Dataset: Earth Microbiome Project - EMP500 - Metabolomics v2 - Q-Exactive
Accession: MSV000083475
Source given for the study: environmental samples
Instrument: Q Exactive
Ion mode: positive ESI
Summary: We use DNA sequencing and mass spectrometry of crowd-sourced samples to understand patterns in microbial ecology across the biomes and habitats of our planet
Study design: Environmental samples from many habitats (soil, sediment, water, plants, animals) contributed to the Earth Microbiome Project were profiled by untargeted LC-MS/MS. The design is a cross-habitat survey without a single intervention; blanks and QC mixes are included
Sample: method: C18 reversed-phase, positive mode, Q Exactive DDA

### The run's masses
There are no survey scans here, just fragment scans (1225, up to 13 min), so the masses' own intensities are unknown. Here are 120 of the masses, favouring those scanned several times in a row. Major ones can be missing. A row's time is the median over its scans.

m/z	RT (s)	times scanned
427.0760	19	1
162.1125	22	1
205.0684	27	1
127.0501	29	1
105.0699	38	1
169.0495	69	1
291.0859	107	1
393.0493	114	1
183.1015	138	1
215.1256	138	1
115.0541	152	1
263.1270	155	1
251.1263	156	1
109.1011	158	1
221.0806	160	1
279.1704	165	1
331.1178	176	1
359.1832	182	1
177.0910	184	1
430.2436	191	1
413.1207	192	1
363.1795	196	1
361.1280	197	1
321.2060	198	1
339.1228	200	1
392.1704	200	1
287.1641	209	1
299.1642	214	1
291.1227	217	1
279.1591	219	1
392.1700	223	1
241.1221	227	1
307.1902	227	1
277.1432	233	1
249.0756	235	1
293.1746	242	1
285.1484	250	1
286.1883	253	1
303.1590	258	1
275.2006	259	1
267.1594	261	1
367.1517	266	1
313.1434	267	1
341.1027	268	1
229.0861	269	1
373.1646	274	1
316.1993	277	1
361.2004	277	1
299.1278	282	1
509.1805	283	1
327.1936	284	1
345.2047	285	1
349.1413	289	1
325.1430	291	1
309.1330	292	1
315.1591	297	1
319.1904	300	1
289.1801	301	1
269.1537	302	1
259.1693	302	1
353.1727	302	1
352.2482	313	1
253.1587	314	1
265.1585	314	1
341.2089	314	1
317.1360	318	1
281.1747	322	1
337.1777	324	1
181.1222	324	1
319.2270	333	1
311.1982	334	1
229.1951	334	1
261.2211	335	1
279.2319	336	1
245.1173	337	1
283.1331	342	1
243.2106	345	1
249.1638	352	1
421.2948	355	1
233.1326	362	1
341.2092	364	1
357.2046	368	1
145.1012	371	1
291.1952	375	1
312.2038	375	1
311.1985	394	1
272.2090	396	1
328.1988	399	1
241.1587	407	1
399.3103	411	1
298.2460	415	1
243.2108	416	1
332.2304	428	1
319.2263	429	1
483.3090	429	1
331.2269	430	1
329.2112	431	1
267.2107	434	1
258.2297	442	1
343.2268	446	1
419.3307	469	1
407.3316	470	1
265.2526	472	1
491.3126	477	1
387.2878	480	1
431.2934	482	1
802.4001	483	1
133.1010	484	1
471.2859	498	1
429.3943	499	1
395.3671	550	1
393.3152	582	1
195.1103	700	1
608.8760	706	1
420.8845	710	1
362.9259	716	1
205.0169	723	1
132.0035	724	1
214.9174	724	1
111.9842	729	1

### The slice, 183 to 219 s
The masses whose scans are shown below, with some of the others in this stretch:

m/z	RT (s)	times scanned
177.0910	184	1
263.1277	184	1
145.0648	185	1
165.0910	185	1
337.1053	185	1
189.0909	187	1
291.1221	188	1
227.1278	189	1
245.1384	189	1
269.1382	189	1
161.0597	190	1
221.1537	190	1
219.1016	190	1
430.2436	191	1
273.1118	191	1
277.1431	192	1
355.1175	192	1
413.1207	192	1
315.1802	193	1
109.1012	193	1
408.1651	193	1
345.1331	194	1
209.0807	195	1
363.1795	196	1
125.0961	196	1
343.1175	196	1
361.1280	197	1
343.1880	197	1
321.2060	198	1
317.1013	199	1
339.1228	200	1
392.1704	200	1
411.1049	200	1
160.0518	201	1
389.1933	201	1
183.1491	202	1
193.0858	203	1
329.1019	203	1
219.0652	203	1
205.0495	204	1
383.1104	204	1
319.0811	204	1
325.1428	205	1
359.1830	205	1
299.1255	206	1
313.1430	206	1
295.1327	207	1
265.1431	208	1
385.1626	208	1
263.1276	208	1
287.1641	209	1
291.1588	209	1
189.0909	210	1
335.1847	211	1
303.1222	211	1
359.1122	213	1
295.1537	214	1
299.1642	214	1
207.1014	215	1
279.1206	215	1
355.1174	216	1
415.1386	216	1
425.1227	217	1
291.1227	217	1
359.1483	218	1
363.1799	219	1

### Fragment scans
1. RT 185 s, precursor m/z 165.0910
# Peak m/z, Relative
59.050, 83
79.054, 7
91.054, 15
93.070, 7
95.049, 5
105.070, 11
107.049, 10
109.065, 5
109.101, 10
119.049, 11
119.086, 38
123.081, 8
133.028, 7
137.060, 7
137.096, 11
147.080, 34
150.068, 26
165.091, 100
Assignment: Likely formula C10H12O2 ([M+H]+, ion C10H13O2+).
Ranked candidates for C10H12O2 [M+H]+:
  Duroquinone, CC1=C(C)C(=O)C(C)=C(C)C1=O 17%
  4,4-dimethyl-5,7a-dihydro-1-benzofuran-2-one, CC1(C)CC=CC2OC(=O)C=C21 4%
  something else 79%
Peak assignments:
  59.050 = C3H7O+ (C7H6O lost)
  79.054 = C6H7+ (C4H6O2 lost)
  91.054 = C7H7+ (C3H6O2 lost)
  93.070 = C7H9+ (C3H4O2 lost)
  95.049 = C6H7O+ (C4H6O lost)
  105.070 = C8H9+ (C2H4O2 lost)
  107.049 = C7H7O+ (C3H6O lost)
  109.065 = C7H9O+ (C3H4O lost)
  109.101 = C8H13+ (C2O2 lost)
  119.049 = C8H7O+ (C2H6O lost)
  119.086 = C9H11+ (CH2O2 lost)
  123.081 = C8H11O+ (C2H2O lost)
  137.060 = C8H9O2+ (C2H4 lost)
  137.096 = C9H13O+ (CO lost)
  147.080 = C10H11O+ (H2O lost)
  150.068 = C9H10O2+•
  165.091 = C10H13O2+ precursor

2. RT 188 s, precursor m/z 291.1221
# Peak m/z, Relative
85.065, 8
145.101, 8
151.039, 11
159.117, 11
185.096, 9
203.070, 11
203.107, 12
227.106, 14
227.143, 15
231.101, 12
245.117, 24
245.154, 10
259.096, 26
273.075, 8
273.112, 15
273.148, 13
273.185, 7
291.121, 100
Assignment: Ion formula probably C16H19O5+.
Peak assignments:
  85.065 = C5H9O+
  151.039 = C8H7O3+ (C8H12O2 lost)
  185.096 = C13H13O+ (C3H6O4 lost)
  203.070 = C12H11O3+ (C4H8O2 lost)
  203.107 = C13H15O2+ (C3H4O3 lost)
  227.106 = C15H15O2+ (CH2O2 + H2O lost)
  231.101 = C14H15O3+ (C2H4O2 lost)
  245.117 = C15H17O3+ (CH2O2 lost)
  259.096 = C15H15O4+ (CH4O lost)
  273.112 = C16H17O4+ (H2O lost)
  291.121 = C16H19O5+ precursor

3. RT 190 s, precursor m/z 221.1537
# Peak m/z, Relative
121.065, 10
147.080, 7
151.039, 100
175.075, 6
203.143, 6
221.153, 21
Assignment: Ion formula C14H21O2+; adduct and structure open. Some main peaks are unassigned, so the spectrum may be mixed.

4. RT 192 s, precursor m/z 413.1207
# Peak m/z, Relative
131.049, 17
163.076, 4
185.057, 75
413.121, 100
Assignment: Ion formula C20H22NaO8+; adduct and structure open. This ion alone may not settle the call.
Peak assignments:
  131.049 = C9H7O+
  163.076 = C10H11O2+
  185.057 = C10H10NaO2+
  413.121 = C20H22NaO8+ precursor

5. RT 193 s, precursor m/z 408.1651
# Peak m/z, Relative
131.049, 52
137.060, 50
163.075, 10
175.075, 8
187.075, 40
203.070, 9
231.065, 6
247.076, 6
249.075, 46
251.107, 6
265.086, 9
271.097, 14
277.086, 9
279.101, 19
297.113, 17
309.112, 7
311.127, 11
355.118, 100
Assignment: Likely formula C20H22O8 ([M+NH4]+, ion C20H26NO8+).
Peak assignments:
  131.049 = C9H7O+
  137.060 = C8H9O2+
  163.075 = C10H11O2+
  175.075 = C11H11O2+
  187.075 = C12H11O2+
  203.070 = C12H11O3+
  231.065 = C13H11O4+ (C7H15NO4 lost)
  247.076 = C17H11O2+
  249.075 = C13H13O5+ (C7H13NO3 lost)
  251.107 = C17H15O2+
  265.086 = C17H13O3+
  271.097 = C16H15O4+ (C4H11NO4 lost)
  277.086 = C18H13O3+
  279.101 = C18H15O3+
  309.112 = C19H17O4+
  311.127 = C19H19O4+
  355.118 = C20H19O6+ (2 H2O + NH3 lost)

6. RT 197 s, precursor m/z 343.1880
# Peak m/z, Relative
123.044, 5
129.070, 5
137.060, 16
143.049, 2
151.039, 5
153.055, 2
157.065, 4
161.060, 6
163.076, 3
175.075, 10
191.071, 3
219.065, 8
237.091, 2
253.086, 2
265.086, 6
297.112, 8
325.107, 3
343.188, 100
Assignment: Ion formula probably C19H28NaO4+.
Peak assignments:
  123.044 = C7H7O2+
  129.070 = C10H9+
  137.060 = C8H9O2+
  143.049 = C10H7O+
  151.039 = C8H7O3+ (C11H21NaO lost)
  153.055 = C8H9O3+ (C11H19NaO lost)
  157.065 = C11H9O+
  161.060 = C10H9O2+ (C9H19NaO2 lost)
  163.076 = C10H11O2+ (C9H17NaO2 lost)
  175.075 = C11H11O2+ (C8H17NaO2 lost)
  191.071 = C11H11O3+ (C8H17NaO lost)
  343.188 = C19H28NaO4+ precursor

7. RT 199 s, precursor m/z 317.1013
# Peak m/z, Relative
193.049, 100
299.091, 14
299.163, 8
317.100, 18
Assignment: Likely formula C17H16O6 ([M+H]+, ion C17H17O6+).
Peak assignments:
  193.049 = C10H9O4+ (C7H8O2 lost)
  299.091 = C17H15O5+ (H2O lost)
  317.100 = C17H17O6+ precursor

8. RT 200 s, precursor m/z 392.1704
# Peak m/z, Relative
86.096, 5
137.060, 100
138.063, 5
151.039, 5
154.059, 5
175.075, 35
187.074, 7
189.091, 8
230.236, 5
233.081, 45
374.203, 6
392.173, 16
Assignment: Likely Nortrachelogenin, COc1cc(CC2COC(=O)C2(O)Cc2ccc(O)c(OC)c2)ccc1O or a close isomer (C20H22O7, [M+NH4]+). Class: Furanoid lignans.
Ranked candidates for C20H22O7 [M+NH4]+:
  Nortrachelogenin, COc1cc(CC2COC(=O)C2(O)Cc2ccc(O)c(OC)c2)ccc1O 6%
  Hydroxymatairesinol, COc1cc(CC2C(=O)OCC2C(O)c2ccc(O)c(OC)c2)ccc1O 4%
  something else 90%
Peak assignments:
  137.060 = C8H9O2+
  151.039 = C8H7O3+
  175.075 = C11H11O2+
  189.091 = C12H13O2+
  233.081 = C13H13O4+ (C7H13NO3 lost)
  392.173 = C20H26NO7+ precursor

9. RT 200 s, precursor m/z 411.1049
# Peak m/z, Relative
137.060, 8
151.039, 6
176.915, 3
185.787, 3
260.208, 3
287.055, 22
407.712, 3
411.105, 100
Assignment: Ion formula C20H20NaO8+; adduct and structure open.
Peak assignments:
  137.060 = C8H9O2+
  151.039 = C8H7O3+
  287.055 = C15H11O6+ (C5H9NaO2 lost)
  411.105 = C20H20NaO8+ precursor

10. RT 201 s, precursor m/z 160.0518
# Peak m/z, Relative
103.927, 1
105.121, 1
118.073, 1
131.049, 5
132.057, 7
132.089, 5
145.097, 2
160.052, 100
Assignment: Losses from the precursor: CO to 132.057.

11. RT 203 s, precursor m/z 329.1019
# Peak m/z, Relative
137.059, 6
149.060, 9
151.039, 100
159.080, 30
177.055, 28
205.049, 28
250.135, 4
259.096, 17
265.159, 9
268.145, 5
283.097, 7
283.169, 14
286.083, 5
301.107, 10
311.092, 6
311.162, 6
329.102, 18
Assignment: Likely formula C18H16O6 ([M+H]+, ion C18H17O6+).
Peak assignments:
  137.059 = C8H9O2+ (C10H8O4 lost)
  149.060 = C9H9O2+ (C9H8O4 lost)
  151.039 = C8H7O3+ (C10H10O3 lost)
  159.080 = C11H11O+ (C7H6O5 lost)
  177.055 = C10H9O3+ (C8H8O3 lost)
  205.049 = C11H9O4+ (C7H8O2 lost)
  259.096 = C15H15O4+ (C3H2O2 lost)
  283.097 = C17H15O4+ (CH2O2 lost)
  301.107 = C17H17O5+ (CO lost)
  311.092 = C18H15O5+ (H2O lost)
  329.102 = C18H17O6+ precursor

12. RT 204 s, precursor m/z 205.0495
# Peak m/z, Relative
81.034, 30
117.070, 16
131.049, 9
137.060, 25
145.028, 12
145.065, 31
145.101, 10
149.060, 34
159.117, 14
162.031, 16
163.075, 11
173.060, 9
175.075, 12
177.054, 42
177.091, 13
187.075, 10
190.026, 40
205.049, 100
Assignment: Ion formula C11H9O4+; adduct and structure open.
Peak assignments:
  81.034 = C5H5O+ (C6H4O3 lost)
  117.070 = C9H9+ (C2O4 lost)
  131.049 = C9H7O+ (C2H2O3 lost)
  145.028 = C9H5O2+ (C2H4O2 lost)
  149.060 = C9H9O2+ (C2O2 lost)
  162.031 = C9H6O3+•
  177.054 = C10H9O3+ (CO lost)
  190.026 = C10H6O4+•
  205.049 = C11H9O4+ precursor

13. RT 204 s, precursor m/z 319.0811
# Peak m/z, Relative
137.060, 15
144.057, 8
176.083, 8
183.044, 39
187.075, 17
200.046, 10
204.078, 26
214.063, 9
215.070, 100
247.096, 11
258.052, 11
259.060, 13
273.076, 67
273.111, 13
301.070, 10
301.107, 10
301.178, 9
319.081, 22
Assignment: Likely formula C16H14O7 ([M+H]+, ion C16H15O7+).
Ranked candidates for C16H14O7 [M+H]+:
  COc1cc(C=O)cc(-c2cc(C(=O)O)cc(OC)c2O)c1O (in silico) 11%
  something else 89%
Peak assignments:
  137.060 = C8H9O2+ (C8H6O5 lost)
  183.044 = C12H7O2+ (C4H8O5 lost)
  187.075 = C12H11O2+ (C4H4O5 lost)
  204.078 = C12H12O3+•
  215.070 = C13H11O3+ (C3H4O4 lost)
  247.096 = C14H15O4+ (C2O3 lost)
  258.052 = C14H10O5+•
  259.060 = C14H11O5+ (C2H4O2 lost)
  273.076 = C15H13O5+ (CH2O2 lost)
  301.070 = C16H13O6+ (H2O lost)
  319.081 = C16H15O7+ precursor

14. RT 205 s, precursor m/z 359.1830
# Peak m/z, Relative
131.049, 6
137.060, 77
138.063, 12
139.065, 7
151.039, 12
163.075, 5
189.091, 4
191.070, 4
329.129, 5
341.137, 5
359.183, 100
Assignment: Ion formula probably C19H28NaO5+.
Peak assignments:
  131.049 = C9H7O+
  137.060 = C8H9O2+
  151.039 = C8H7O3+
  163.075 = C10H11O2+ (C9H17NaO3 lost)
  189.091 = C12H13O2+ (C7H15NaO3 lost)
  191.070 = C11H11O3+ (C8H17NaO2 lost)
  359.183 = C19H28NaO5+ precursor

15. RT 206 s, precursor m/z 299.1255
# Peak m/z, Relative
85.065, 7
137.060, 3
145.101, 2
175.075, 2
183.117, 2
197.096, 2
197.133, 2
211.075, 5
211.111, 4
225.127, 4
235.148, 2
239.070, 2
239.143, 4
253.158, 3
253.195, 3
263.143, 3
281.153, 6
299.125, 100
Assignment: Ion formula probably C16H20NaO4+.
Peak assignments:
  85.065 = C5H9O+
  137.060 = C8H9O2+ (C8H11NaO2 lost)
  175.075 = C11H11O2+ (C5H9NaO2 lost)
  183.117 = C14H15+ (C2H5NaO4 lost)
  197.096 = C14H13O+
  197.133 = C15H17+ (CH3NaO4 lost)
  211.075 = C14H11O2+
  211.111 = C15H15O+
  225.127 = C16H17O+
  299.125 = C16H20NaO4+ precursor

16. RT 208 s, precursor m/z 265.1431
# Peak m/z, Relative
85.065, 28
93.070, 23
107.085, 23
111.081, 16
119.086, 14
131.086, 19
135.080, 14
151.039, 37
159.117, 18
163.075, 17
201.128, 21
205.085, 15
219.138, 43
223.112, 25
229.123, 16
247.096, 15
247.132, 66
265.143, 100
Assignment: Ion formula C15H21O4+; adduct and structure open.
Peak assignments:
  85.065 = C5H9O+ (C10H12O3 lost)
  93.070 = C7H9+ (C8H12O4 lost)
  107.085 = C8H11+ (C7H10O4 lost)
  111.081 = C7H11O+ (C8H10O3 lost)
  119.086 = C9H11+ (C6H10O4 lost)
  135.080 = C9H11O+ (C6H10O3 lost)
  151.039 = C8H7O3+ (C7H14O lost)
  163.075 = C10H11O2+ (C5H10O2 lost)
  201.128 = C14H17O+ (CH2O2 + H2O lost)
  205.085 = C12H13O3+ (C3H8O lost)
  219.138 = C14H19O2+ (CH2O2 lost)
  229.123 = C15H17O2+ (2 H2O lost)
  265.143 = C15H21O4+ precursor

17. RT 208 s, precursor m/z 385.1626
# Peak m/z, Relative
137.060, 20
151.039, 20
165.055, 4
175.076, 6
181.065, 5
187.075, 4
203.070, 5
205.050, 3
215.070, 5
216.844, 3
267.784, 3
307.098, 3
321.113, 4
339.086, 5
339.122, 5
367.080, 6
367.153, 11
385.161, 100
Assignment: Likely formula C20H26O6 ([M+Na]+, ion C20H26NaO6+).
Peak assignments:
  137.060 = C8H9O2+
  151.039 = C8H7O3+
  165.055 = C9H9O3+
  175.076 = C11H11O2+
  181.065 = C13H9O+
  187.075 = C12H11O2+ (C8H15NaO4 lost)
  203.070 = C12H11O3+ (C8H15NaO3 lost)
  205.050 = C11H9O4+ (C9H17NaO2 lost)
  215.070 = C13H11O3+ (C7H15NaO3 lost)
  385.161 = C20H26NaO6+ precursor

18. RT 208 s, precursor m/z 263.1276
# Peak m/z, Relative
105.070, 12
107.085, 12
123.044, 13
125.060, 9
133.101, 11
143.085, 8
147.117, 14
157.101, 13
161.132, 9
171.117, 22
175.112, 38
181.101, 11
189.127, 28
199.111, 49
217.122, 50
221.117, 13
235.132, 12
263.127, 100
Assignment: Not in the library, but it fragments like Terrecyclic Acid (C=C1C(=O)CC2C3CCC(C(=O)O)C12CC3(C)C) offset by +13.9793 = +O -H2. Ion C15H19O4+, neutral C15H18O4. The link is tentative.
Peak assignments:
  105.070 = C8H9+ (C7H10O4 lost)
  107.085 = C8H11+ (C7H8O4 lost)
  123.044 = C7H7O2+ (C8H12O2 lost)
  143.085 = C11H11+ (C4H8O4 lost)
  157.101 = C12H13+ (C3H6O4 lost)
  161.132 = C12H17+ (C3H2O4 lost)
  171.117 = C13H15+ (C2H4O4 lost)
  175.112 = C12H15O+ (C3H4O3 lost)
  189.127 = C13H17O+ (C2H2O3 lost)
  199.111 = C14H15O+ (CH2O2 + H2O lost)
  217.122 = C14H17O2+ (CH2O2 lost)
  221.117 = C13H17O3+ (C2H2O lost)
  235.132 = C14H19O3+ (CO lost)
  263.127 = C15H19O4+ precursor

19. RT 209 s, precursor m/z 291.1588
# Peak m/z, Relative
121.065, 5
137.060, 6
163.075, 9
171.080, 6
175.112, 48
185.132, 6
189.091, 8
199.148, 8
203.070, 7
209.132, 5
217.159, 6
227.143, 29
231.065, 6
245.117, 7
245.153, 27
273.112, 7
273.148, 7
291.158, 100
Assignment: Likely formula C17H22O4 ([M+H]+, ion C17H23O4+).
Peak assignments:
  121.065 = C8H9O+ (C9H14O3 lost)
  137.060 = C8H9O2+ (C9H14O2 lost)
  163.075 = C10H11O2+ (C7H12O2 lost)
  171.080 = C12H11O+ (C5H12O3 lost)
  175.112 = C12H15O+ (C5H8O3 lost)
  185.132 = C14H17+ (C3H6O4 lost)
  189.091 = C12H13O2+ (C5H10O2 lost)
  199.148 = C15H19+ (C2H4O4 lost)
  203.070 = C12H11O3+ (C5H12O lost)
  209.132 = C16H17+
  217.159 = C15H21O+ (C2H2O3 lost)
  227.143 = C16H19O+ (CH2O2 + H2O lost)
  245.117 = C15H17O3+ (C2H6O lost)
  245.153 = C16H21O2+ (CH2O2 lost)
  273.148 = C17H21O3+ (H2O lost)
  291.158 = C17H23O4+ precursor

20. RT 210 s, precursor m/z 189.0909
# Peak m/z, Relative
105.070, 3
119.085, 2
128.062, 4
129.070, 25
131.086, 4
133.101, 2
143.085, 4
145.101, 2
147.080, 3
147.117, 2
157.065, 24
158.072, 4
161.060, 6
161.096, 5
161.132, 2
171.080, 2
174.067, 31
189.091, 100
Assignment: Ion formula C12H13O2+; adduct and structure open.
Peak assignments:
  105.070 = C8H9+ (C4H4O2 lost)
  119.085 = C9H11+ (C3H2O2 lost)
  128.062 = C10H8+•
  129.070 = C10H9+ (C2H4O2 lost)
  143.085 = C11H11+ (CH2O2 lost)
  147.080 = C10H11O+ (C2H2O lost)
  157.065 = C11H9O+ (CH4O lost)
  158.072 = C11H10O+•
  161.060 = C10H9O2+ (C2H4 lost)
  161.096 = C11H13O+ (CO lost)
  171.080 = C12H11O+ (H2O lost)
  174.067 = C11H10O2+•
  189.091 = C12H13O2+ precursor

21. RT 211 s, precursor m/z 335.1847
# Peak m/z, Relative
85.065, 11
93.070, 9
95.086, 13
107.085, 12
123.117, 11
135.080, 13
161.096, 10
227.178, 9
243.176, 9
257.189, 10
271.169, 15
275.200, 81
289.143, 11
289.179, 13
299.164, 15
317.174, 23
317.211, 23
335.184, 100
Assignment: Ion formula probably C19H27O5+.
Peak assignments:
  85.065 = C5H9O+
  93.070 = C7H9+
  95.086 = C7H11+
  107.085 = C8H11+
  123.117 = C9H15+
  135.080 = C9H11O+
  161.096 = C11H13O+ (C8H14O4 lost)
  257.189 = C18H25O+ (CH2O4 lost)
  271.169 = C18H23O2+ (CH2O2 + H2O lost)
  289.143 = C17H21O4+ (C2H6O lost)
  289.179 = C18H25O3+ (CH2O2 lost)
  299.164 = C19H23O3+ (2 H2O lost)
  317.174 = C19H25O4+ (H2O lost)
  335.184 = C19H27O5+ precursor

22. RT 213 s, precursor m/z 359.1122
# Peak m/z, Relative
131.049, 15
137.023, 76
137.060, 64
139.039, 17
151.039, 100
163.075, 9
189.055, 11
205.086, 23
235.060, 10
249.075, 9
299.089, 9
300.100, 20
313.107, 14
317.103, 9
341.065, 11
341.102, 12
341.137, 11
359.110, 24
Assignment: Ion formula C19H19O7+; adduct and structure open.
Peak assignments:
  131.049 = C9H7O+
  137.023 = C7H5O3+
  137.060 = C8H9O2+
  139.039 = C7H7O3+
  151.039 = C8H7O3+
  163.075 = C10H11O2+ (C9H8O5 lost)
  189.055 = C11H9O3+ (C8H10O4 lost)
  205.086 = C12H13O3+ (C7H6O4 lost)
  235.060 = C12H11O5+ (C7H8O2 lost)
  249.075 = C13H13O5+ (C6H6O2 lost)
  300.100 = C17H16O5+•
  313.107 = C18H17O5+ (CH2O2 lost)
  317.103 = C17H17O6+ (C2H2O lost)
  341.102 = C19H17O6+ (H2O lost)
  359.110 = C19H19O7+ precursor

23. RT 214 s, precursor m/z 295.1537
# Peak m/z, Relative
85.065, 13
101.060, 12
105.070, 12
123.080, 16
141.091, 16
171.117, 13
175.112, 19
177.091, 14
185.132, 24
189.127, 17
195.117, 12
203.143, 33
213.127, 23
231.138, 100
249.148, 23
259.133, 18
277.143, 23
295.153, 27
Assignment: Ion formula probably C16H23O5+. This scan alone may not settle the call.
Peak assignments:
  85.065 = C5H9O+
  101.060 = C5H9O2+ (C11H14O3 lost)
  105.070 = C8H9+ (C8H14O5 lost)
  123.080 = C8H11O+ (C8H12O4 lost)
  141.091 = C8H13O2+ (C8H10O3 lost)
  171.117 = C13H15+ (C3H8O5 lost)
  175.112 = C12H15O+ (C4H8O4 lost)
  177.091 = C11H13O2+ (C5H10O3 lost)
  185.132 = C14H17+ (C2H6O5 lost)
  189.127 = C13H17O+ (C3H6O4 lost)
  195.117 = C15H15+
  203.143 = C14H19O+ (C2H4O4 lost)
  213.127 = C15H17O+
  231.138 = C15H19O2+ (CH2O2 + H2O lost)
  249.148 = C15H21O3+ (CH2O2 lost)
  259.133 = C16H19O3+ (2 H2O lost)
  277.143 = C16H21O4+ (H2O lost)
  295.153 = C16H23O5+ precursor

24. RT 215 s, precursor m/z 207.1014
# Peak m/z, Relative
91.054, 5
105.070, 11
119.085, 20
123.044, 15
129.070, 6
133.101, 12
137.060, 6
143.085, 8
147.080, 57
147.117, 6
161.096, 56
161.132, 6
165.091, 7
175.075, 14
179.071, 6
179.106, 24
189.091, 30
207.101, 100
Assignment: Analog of Terrecyclic Acid (C=C1C(=O)CC2C3CCC(C(=O)O)C12CC3(C)C); mass difference -42.0470, -C3H6. Likely C12H14O3, observed as [M+H]+. The scaffold is a hypothesis.
Peak assignments:
  91.054 = C7H7+ (C5H8O3 lost)
  105.070 = C8H9+ (C4H6O3 lost)
  119.085 = C9H11+ (C3H4O3 lost)
  123.044 = C7H7O2+ (C5H8O lost)
  129.070 = C10H9+ (C2H6O3 lost)
  143.085 = C11H11+ (CH2O2 + H2O lost)
  147.080 = C10H11O+ (C2H4O2 lost)
  161.096 = C11H13O+ (CH2O2 lost)
  165.091 = C10H13O2+ (C2H2O lost)
  175.075 = C11H11O2+ (CH4O lost)
  179.071 = C10H11O3+ (C2H4 lost)
  179.106 = C11H15O2+ (CO lost)
  189.091 = C12H13O2+ (H2O lost)
  207.101 = C12H15O3+ precursor

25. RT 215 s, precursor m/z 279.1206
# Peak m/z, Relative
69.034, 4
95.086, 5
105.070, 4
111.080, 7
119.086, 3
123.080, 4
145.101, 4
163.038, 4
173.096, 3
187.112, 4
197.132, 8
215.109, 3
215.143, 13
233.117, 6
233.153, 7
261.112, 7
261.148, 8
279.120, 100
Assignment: Ion formula C13H20NaO5+; adduct and structure open. This ion alone may not settle the call.
Peak assignments:
  69.034 = C4H5O+
  95.086 = C7H11+ (C6H9NaO5 lost)
  105.070 = C8H9+ (C5H11NaO5 lost)
  111.080 = C7H11O+ (C6H9NaO4 lost)
  119.086 = C9H11+ (C4H9NaO5 lost)
  123.080 = C8H11O+ (C5H9NaO4 lost)
  173.096 = C12H13O+
  187.112 = C13H15O+
  279.120 = C13H20NaO5+ precursor

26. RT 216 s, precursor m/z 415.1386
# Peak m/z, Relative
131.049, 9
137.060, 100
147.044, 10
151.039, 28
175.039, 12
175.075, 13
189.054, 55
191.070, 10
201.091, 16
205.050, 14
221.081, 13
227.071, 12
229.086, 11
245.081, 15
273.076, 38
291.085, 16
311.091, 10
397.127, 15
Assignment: Ion formula C22H23O8+; adduct and structure open.
Peak assignments:
  131.049 = C9H7O+
  137.060 = C8H9O2+
  147.044 = C9H7O2+
  151.039 = C8H7O3+
  175.039 = C10H7O3+
  175.075 = C11H11O2+
  189.054 = C11H9O3+
  191.070 = C11H11O3+
  201.091 = C13H13O2+
  205.050 = C11H9O4+
  221.081 = C12H13O4+ (C10H10O4 lost)
  227.071 = C14H11O3+ (C8H12O5 lost)
  229.086 = C14H13O3+ (C8H10O5 lost)
  245.081 = C14H13O4+ (C8H10O4 lost)
  273.076 = C15H13O5+ (C7H10O3 lost)
  311.091 = C18H15O5+ (C4H8O3 lost)
  397.127 = C22H21O7+ (H2O lost)

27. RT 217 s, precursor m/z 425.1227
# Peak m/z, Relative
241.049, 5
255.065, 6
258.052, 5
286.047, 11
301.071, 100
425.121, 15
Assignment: Ion formula probably C23H21O8+.
Peak assignments:
  241.049 = C14H9O4+ (C9H12O4 lost)
  255.065 = C15H11O4+ (C8H10O4 lost)
  286.047 = C15H10O6+•
  301.071 = C16H13O6+ (C7H8O2 lost)
  425.121 = C23H21O8+ precursor

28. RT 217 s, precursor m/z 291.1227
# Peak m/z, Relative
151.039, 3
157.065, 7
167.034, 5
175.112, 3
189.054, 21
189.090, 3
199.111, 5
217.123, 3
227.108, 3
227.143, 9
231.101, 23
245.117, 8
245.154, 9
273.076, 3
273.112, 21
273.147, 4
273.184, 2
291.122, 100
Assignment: Ion formula C16H19O5+; adduct and structure open.
Ranked candidates:
  11-Hydroxycurvularin, CC1CCCC(O)CC(=O)c2c(O)cc(O)cc2CC(=O)O1 as [M+H-H2O]+ 5%
  Cornexistin, CC=C1CC2=C(C(=O)OC2=O)C(CCC)C(O)C(=O)CC1O as [M+H-H2O]+ 5%
  resorcylide, CC1CCCC=CC(=O)Cc2cc(O)cc(O)c2C(=O)O1 as [M+H]+ 5%
  CC1CCCC2CC(=O)c3c(cc(O)cc3O2)CC(=O)O1 as [M+H]+ 4%
  something else 81%
Peak assignments:
  151.039 = C8H7O3+ (C8H12O2 lost)
  157.065 = C11H9O+ (C5H10O4 lost)
  167.034 = C8H7O4+ (C8H12O lost)
  175.112 = C12H15O+ (C4H4O4 lost)
  189.054 = C11H9O3+ (C5H10O2 lost)
  189.090 = C12H13O2+ (C4H6O3 lost)
  199.111 = C14H15O+ (C2H4O4 lost)
  217.123 = C14H17O2+ (C2H2O3 lost)
  231.101 = C14H15O3+ (C2H4O2 lost)
  245.117 = C15H17O3+ (CH2O2 lost)
  273.112 = C16H17O4+ (H2O lost)
  291.122 = C16H19O5+ precursor

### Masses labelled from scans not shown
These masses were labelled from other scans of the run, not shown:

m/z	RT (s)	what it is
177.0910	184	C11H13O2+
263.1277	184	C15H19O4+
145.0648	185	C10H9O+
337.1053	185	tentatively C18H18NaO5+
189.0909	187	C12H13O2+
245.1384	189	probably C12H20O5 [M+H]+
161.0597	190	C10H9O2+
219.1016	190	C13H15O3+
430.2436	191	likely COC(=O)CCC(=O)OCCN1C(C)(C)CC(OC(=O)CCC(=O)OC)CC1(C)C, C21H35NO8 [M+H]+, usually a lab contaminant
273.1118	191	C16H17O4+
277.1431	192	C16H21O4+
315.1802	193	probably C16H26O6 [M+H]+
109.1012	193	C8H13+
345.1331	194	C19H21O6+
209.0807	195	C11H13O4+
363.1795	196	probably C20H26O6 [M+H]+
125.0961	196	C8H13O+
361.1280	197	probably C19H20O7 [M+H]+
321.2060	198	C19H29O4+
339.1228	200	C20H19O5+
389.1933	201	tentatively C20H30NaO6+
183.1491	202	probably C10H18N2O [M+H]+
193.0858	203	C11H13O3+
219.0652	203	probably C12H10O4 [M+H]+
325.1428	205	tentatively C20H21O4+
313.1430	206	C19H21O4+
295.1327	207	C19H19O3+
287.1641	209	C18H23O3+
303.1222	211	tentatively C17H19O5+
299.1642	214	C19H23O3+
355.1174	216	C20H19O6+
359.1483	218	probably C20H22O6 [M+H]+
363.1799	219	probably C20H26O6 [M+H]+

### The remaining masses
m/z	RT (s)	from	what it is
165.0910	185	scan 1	probably C10H12O2 [M+H]+
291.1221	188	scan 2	tentatively C16H19O5+
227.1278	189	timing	probably [M+H-H2O]+ of the molecule that gives 245.1384 (C12H20O5)
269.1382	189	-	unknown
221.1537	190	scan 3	probably C14H21O2+ (the spectrum may be mixed)
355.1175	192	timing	probably [M+H-2H2O]+ of the molecule that gives 408.1651 (C20H22O8)
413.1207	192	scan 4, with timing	probably [M+Na]+ of the molecule that gives 408.1651 (C20H22O8)
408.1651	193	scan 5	probably C20H22O8 [M+NH4]+
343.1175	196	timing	probably [M+H-H2O]+ of the molecule that gives 361.1280 (C19H20O7)
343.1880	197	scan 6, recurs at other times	tentatively C19H28NaO4+ (perhaps background, or a peak's tail)
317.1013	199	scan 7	probably C17H16O6 [M+H]+
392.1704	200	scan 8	likely Nortrachelogenin or an isomer, C20H22O7 [M+NH4]+
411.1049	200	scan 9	C20H20NaO8+
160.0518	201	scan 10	unknown
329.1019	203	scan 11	probably C18H16O6 [M+H]+
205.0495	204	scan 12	C11H9O4+
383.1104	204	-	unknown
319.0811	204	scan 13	probably C16H14O7 [M+H]+
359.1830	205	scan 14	tentatively C19H28NaO5+
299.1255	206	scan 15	tentatively C16H20NaO4+
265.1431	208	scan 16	C15H21O4+
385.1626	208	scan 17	probably C20H26O6 [M+Na]+
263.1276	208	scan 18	C15H19O4+
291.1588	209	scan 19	probably C17H22O4 [M+H]+
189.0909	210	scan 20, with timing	probably [M+H-H2O]+ of the molecule that gives 207.1014 (C12H14O3)
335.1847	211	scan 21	tentatively C19H27O5+
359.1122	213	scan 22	C19H19O7+
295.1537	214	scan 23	tentatively C16H23O5+
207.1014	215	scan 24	probably C12H14O3 [M+H]+
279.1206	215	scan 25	probably C13H20NaO5+
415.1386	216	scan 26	C22H23O8+
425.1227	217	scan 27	tentatively C23H21O8+
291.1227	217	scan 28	C16H19O5+

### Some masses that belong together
- At 189 s, 2 masses probably come from one molecule, C12H20O5: 245.1384 [M+H]+ and 227.1278 [M+H-H2O]+.
- At 193 s, 3 masses probably come from one molecule, C20H22O8: 408.1651 [M+NH4]+, 413.1207 [M+Na]+ and 355.1175 [M+H-2H2O]+.
- At 197 s, 2 masses probably come from one molecule, C19H20O7: 361.1280 [M+H]+ and 343.1175 [M+H-H2O]+.
- At 215 s, 2 masses probably come from one molecule, C12H14O3: 207.1014 [M+H]+ and 189.0909 [M+H-H2O]+.